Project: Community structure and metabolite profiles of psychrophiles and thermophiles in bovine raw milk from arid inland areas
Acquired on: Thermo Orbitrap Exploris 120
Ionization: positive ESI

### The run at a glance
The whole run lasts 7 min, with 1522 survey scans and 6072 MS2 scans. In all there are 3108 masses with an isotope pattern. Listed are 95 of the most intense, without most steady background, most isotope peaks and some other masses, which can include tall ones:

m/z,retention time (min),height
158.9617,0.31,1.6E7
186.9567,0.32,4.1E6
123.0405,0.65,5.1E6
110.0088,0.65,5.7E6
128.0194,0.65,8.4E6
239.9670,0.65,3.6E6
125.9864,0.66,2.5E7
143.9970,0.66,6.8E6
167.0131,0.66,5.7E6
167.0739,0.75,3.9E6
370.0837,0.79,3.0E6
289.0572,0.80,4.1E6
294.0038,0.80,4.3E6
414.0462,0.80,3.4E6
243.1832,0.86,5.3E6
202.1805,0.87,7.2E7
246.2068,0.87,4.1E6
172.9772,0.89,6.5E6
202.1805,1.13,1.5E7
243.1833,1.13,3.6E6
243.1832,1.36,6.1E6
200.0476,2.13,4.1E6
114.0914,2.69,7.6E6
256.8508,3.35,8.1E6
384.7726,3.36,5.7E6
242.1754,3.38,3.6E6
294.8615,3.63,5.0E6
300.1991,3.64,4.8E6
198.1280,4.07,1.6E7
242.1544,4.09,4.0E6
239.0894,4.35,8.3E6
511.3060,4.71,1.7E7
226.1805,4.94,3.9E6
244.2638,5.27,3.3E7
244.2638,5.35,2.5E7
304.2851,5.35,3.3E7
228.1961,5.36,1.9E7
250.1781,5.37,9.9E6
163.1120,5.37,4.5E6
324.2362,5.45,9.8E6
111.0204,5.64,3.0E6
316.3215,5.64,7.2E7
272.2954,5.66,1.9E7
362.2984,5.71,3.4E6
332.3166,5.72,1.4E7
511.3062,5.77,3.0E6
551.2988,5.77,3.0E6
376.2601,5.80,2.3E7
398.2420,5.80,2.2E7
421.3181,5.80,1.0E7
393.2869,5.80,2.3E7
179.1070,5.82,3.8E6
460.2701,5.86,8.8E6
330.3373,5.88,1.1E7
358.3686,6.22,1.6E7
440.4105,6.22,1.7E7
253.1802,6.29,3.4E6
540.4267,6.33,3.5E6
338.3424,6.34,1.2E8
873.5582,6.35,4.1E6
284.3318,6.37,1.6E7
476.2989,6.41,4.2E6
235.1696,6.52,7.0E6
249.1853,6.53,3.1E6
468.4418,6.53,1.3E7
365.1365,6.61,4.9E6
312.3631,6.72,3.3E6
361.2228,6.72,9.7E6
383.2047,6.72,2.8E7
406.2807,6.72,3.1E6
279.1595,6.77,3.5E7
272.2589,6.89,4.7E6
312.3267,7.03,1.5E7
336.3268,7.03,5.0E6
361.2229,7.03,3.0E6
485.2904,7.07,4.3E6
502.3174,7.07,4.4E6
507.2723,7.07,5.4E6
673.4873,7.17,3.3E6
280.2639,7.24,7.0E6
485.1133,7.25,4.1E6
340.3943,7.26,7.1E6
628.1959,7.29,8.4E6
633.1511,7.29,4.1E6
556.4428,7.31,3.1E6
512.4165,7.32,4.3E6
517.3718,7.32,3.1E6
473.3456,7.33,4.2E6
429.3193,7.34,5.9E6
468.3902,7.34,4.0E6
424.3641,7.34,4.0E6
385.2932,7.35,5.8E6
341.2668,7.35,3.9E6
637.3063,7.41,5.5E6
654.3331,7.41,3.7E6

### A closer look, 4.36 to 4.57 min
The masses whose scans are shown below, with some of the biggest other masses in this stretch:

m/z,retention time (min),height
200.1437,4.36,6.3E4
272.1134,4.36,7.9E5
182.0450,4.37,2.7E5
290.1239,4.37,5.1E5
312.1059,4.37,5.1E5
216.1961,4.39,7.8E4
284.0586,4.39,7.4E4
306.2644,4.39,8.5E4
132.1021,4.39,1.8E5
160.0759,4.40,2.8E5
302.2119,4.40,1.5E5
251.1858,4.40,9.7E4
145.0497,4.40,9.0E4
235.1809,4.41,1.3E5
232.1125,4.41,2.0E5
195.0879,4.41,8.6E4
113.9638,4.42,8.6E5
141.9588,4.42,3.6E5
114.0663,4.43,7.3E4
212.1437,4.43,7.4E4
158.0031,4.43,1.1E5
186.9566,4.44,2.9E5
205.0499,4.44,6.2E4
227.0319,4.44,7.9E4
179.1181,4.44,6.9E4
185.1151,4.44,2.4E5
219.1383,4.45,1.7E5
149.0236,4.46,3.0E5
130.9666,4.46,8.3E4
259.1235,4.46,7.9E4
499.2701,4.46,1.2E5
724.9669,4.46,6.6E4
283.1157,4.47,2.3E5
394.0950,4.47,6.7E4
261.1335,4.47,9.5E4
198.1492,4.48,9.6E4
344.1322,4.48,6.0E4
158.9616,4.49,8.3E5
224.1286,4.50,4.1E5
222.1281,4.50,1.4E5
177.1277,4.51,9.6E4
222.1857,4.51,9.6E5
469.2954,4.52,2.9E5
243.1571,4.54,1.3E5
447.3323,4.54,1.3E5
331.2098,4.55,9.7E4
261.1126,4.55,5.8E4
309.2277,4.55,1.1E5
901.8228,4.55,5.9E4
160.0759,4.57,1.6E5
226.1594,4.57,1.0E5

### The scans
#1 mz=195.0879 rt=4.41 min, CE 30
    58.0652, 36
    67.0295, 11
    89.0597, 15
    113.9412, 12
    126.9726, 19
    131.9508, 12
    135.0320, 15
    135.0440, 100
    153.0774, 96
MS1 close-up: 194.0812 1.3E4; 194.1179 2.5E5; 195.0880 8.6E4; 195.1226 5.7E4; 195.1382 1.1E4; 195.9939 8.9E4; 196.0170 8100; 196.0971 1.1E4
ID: Ion formula C8H11N4O2+; adduct and structure open. The spectrum may be mixed.
Assigned peaks:
  58.0652 = C3H8N+ (loss of C5H3N3O2)
  67.0295 = C3H3N2+ (loss of C5H8N2O2)
  135.0320 = C7H5NO2+•
  153.0774 = C6H9N4O+ (loss of C2H2O)

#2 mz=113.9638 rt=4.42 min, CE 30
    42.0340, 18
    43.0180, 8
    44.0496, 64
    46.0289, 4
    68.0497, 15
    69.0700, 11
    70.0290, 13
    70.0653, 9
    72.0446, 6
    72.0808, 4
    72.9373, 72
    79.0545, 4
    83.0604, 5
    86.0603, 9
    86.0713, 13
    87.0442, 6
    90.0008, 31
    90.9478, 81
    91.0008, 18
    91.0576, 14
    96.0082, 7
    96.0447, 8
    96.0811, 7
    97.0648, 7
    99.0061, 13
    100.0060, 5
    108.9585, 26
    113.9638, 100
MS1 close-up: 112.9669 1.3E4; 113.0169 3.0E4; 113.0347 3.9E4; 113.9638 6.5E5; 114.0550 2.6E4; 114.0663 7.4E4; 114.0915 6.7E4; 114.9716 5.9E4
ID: Reads as iron adduct ion (FeC2H4NO+).

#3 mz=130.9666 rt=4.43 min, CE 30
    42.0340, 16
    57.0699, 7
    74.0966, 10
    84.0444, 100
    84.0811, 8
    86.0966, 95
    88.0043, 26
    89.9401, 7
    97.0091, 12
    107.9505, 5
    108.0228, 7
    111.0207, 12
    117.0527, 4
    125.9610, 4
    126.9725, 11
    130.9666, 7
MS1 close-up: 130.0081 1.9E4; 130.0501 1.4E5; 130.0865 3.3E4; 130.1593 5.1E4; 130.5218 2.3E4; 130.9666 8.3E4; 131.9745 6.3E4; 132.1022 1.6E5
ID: No confident formula. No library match.

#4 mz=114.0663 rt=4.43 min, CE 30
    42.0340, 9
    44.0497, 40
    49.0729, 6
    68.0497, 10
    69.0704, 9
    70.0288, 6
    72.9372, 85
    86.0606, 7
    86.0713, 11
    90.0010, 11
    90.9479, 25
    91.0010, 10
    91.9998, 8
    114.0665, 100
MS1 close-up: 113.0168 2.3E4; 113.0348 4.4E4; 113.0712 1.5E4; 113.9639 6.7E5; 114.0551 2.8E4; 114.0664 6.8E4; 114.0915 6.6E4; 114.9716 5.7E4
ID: Ion formula probably C4H8N3O+. This spectrum alone may not be enough to confirm it. The spectrum may be mixed.

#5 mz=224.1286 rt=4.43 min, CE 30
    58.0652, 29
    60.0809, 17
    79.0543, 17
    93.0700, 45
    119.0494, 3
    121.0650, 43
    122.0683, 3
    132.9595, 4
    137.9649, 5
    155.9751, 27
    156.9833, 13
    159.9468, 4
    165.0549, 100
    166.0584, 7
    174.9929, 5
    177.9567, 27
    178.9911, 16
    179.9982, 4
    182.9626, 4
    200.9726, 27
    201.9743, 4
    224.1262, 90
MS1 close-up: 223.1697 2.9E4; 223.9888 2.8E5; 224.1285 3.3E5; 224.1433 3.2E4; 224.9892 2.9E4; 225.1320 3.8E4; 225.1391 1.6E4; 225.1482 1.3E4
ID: Mass differences fit C3H9N to 165.0549. Formula candidates: C12H18NO3+ 0.51. Top candidate: [M+H]+ of C12H17NO3. Under C12H18NO3+: assigned ions: 165.0549 C9H9O3+, 121.0650 C8H9O+, 93.0700 C7H9+, 79.0543 C6H7+, 60.0809 C3H10N+, 58.0652 C3H8N+. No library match.

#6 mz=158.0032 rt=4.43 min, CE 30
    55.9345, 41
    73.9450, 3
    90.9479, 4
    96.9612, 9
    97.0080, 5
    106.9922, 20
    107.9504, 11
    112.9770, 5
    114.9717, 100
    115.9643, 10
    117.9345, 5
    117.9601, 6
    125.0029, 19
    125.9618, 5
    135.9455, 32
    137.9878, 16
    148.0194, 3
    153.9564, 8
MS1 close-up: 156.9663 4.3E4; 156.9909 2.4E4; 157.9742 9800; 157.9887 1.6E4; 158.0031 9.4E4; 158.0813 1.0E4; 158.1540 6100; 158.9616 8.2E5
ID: Likely inorganic or metal-containing ion.

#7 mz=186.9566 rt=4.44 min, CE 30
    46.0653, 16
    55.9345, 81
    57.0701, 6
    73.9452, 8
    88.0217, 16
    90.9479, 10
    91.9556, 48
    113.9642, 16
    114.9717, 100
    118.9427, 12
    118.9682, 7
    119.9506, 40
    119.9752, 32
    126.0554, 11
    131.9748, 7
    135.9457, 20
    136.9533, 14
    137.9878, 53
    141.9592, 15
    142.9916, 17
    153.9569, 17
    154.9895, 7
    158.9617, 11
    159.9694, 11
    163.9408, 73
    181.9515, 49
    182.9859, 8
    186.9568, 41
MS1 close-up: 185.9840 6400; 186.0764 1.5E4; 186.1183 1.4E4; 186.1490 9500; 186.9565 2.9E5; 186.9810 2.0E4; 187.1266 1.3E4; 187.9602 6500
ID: Likely inorganic or metal-containing ion.

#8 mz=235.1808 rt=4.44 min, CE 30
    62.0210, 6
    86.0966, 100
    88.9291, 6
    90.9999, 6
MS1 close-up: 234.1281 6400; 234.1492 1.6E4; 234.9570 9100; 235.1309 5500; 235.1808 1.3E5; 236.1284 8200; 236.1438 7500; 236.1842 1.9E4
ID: Ion C14H23N2O+, likely [M+H]+ of C14H22N2O; structure open.
Assigned peaks:
  86.0966 = C5H12N+ (loss of C9H11NO)

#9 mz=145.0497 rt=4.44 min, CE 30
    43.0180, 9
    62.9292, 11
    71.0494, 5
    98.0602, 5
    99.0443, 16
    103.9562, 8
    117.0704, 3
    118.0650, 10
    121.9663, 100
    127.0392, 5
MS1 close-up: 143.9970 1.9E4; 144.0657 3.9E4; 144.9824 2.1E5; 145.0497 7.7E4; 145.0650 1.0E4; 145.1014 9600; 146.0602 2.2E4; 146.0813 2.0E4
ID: Ion formula C6H9O4+; adduct and structure open. Some main peaks are unassigned, so the spectrum may be mixed. The spectrum may be mixed.

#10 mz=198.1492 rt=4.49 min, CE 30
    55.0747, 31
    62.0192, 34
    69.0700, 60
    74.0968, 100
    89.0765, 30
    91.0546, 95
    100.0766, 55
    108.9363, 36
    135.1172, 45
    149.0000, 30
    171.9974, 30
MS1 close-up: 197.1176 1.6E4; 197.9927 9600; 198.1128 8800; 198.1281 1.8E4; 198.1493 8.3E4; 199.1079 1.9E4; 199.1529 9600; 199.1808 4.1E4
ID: Ion formula C11H20NO2+; adduct and structure open.
Assigned peaks:
  69.0700 = C5H9+ (loss of C6H11NO2)
  74.0968 = C4H12N+ (loss of C7H8O2)
  91.0546 = C7H7+
  100.0766 = C5H10NO+ (loss of C6H10O)
  135.1172 = C10H15+ (loss of CH5NO2)

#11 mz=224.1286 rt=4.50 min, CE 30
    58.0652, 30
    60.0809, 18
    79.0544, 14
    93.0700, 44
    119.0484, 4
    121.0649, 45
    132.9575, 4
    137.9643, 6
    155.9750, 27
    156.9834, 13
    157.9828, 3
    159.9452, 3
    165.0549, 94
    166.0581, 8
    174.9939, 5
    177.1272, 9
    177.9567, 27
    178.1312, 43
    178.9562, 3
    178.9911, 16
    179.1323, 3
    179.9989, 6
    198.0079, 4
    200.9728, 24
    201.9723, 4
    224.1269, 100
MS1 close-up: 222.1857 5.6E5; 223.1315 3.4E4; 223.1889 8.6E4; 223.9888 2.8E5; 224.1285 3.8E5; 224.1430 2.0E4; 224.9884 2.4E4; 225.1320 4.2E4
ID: Mass differences fit C3H9N to 165.0549. Fragments with one fitting formula: 121.0649 C8H9O+, 93.0700 C7H9+, 79.0544 C6H7+, 60.0809 C3H10N+, 58.0652 C3H8N+. Formula candidates: C12H18NO3+ 0.46. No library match.

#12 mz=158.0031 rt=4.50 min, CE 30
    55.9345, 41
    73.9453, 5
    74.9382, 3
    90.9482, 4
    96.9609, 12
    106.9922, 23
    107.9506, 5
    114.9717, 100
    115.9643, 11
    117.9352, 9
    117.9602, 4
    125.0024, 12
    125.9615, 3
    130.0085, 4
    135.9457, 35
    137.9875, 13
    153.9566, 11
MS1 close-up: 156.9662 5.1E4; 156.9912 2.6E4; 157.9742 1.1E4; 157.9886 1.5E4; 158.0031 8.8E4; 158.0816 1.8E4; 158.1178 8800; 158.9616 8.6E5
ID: Likely inorganic or metal-containing ion.

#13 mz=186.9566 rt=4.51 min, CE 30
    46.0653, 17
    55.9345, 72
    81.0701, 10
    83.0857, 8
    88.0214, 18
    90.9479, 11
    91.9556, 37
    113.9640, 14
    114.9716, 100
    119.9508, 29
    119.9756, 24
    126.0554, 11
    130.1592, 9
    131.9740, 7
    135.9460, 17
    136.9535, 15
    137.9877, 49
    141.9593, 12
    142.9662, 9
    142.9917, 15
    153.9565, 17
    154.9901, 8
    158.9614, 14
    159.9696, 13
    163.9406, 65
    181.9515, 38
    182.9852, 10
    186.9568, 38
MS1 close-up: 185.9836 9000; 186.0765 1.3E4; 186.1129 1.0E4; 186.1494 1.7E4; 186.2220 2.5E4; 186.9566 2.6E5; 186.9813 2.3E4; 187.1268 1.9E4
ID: Likely inorganic or metal-containing ion.

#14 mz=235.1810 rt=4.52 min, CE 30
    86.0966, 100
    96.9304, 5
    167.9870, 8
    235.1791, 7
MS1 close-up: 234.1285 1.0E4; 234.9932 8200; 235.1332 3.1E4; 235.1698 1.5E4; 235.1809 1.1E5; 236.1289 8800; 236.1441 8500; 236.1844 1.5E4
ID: Ion C14H23N2O+, likely [M+H]+ of C14H22N2O; structure open.
Assigned peaks:
  86.0966 = C5H12N+ (loss of C9H11NO)
  235.1791 = C14H23N2O+ precursor

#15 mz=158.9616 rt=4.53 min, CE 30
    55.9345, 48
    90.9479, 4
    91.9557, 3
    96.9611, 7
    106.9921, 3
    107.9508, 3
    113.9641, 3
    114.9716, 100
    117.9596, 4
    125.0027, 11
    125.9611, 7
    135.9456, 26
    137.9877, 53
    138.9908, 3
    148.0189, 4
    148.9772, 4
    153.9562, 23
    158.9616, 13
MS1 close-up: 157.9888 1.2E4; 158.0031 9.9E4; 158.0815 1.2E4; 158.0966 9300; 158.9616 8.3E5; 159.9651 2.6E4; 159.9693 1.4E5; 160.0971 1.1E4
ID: Likely salt cluster ion.

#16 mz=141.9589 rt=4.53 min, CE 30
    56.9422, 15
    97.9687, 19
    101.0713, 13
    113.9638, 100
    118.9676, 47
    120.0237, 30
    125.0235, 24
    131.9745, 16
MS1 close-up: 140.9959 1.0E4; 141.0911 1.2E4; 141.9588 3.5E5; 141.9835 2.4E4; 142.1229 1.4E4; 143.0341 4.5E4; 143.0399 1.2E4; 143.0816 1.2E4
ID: Likely inorganic or metal-containing ion.

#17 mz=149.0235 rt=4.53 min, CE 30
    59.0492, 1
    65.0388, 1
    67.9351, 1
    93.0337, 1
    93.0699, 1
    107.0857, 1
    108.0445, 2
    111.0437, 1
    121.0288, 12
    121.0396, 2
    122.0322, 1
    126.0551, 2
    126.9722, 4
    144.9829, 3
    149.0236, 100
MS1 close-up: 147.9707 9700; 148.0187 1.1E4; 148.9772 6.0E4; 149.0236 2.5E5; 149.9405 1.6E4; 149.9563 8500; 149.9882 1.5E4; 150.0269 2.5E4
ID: Ion formula C8H5O3+; adduct and structure open.

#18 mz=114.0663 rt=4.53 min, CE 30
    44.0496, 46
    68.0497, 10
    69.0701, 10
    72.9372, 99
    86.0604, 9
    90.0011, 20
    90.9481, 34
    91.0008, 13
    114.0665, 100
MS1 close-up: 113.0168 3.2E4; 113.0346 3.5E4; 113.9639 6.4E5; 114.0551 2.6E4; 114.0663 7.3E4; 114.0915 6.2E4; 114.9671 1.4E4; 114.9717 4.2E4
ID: Ion formula probably C4H8N3O+. This spectrum alone may not be enough to confirm it. The spectrum may be mixed.

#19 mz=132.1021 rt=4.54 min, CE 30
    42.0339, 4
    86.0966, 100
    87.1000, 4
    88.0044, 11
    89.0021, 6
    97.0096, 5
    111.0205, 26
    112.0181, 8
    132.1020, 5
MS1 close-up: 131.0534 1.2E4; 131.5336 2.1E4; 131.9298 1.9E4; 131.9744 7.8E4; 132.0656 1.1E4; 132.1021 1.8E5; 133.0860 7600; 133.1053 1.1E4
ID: Ion C6H14NO2+, likely [M+H]+ of C6H13NO2; structure open. A better scan would help confirm this.
Assigned peaks:
  86.0966 = C5H12N+ (loss of CH2O2)
  132.1020 = C6H14NO2+ precursor
Ranked candidates for C6H13NO2 [M+H]+:
  12% Leucine, CC(C)CC(N)C(=O)O
  6% Isoleucine, CCC(C)C(N)C(=O)O
  4% Norleucine, CCCCC(N)C(=O)O
  78% none of these

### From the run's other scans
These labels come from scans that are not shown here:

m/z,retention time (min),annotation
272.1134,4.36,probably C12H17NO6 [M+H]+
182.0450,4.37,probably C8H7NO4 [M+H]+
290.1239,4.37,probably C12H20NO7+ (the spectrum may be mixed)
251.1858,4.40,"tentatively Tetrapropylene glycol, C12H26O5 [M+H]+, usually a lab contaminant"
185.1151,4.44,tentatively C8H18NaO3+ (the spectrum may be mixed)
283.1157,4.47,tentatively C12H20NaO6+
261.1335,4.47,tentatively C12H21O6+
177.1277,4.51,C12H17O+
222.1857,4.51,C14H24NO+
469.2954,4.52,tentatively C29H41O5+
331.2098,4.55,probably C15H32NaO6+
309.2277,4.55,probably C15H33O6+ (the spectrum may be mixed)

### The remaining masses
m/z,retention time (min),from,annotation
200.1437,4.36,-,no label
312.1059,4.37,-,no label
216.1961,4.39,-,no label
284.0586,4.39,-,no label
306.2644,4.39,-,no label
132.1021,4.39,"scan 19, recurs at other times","probably C6H13NO2 [M+H]+ (perhaps background, or a peak's tail)"
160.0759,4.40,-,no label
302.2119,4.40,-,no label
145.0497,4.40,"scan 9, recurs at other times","probably C6H9O4+ (the spectrum may be mixed) (perhaps background, or a peak's tail)"
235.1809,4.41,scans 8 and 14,probably C14H22N2O [M+H]+
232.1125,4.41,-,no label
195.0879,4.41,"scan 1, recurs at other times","C8H11N4O2+ (the spectrum may be mixed) (perhaps background, or a peak's tail)"
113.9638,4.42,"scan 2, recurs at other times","probably an iron adduct ion (perhaps background, or a peak's tail)"
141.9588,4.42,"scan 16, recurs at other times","probably an inorganic or metal-containing ion (perhaps background, or a peak's tail)"
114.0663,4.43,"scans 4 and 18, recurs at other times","tentatively C4H8N3O+ (the spectrum may be mixed) (perhaps background, or a peak's tail)"
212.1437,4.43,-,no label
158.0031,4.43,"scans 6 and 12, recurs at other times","probably an inorganic or metal-containing ion (perhaps background, or a peak's tail)"
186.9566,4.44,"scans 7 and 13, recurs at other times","probably an inorganic or metal-containing ion (perhaps background, or a peak's tail)"
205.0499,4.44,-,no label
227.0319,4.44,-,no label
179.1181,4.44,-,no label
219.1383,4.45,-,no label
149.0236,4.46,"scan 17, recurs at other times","probably C8H5O3+ (perhaps background, or a peak's tail)"
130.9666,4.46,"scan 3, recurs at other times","no label (perhaps background, or a peak's tail)"
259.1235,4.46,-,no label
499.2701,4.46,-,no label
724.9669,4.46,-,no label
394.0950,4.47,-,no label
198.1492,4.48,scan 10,C11H20NO2+
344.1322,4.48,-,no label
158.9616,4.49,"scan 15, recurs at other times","probably a salt cluster ion (perhaps background, or a peak's tail)"
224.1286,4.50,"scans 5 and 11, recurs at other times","no label (perhaps background, or a peak's tail)"
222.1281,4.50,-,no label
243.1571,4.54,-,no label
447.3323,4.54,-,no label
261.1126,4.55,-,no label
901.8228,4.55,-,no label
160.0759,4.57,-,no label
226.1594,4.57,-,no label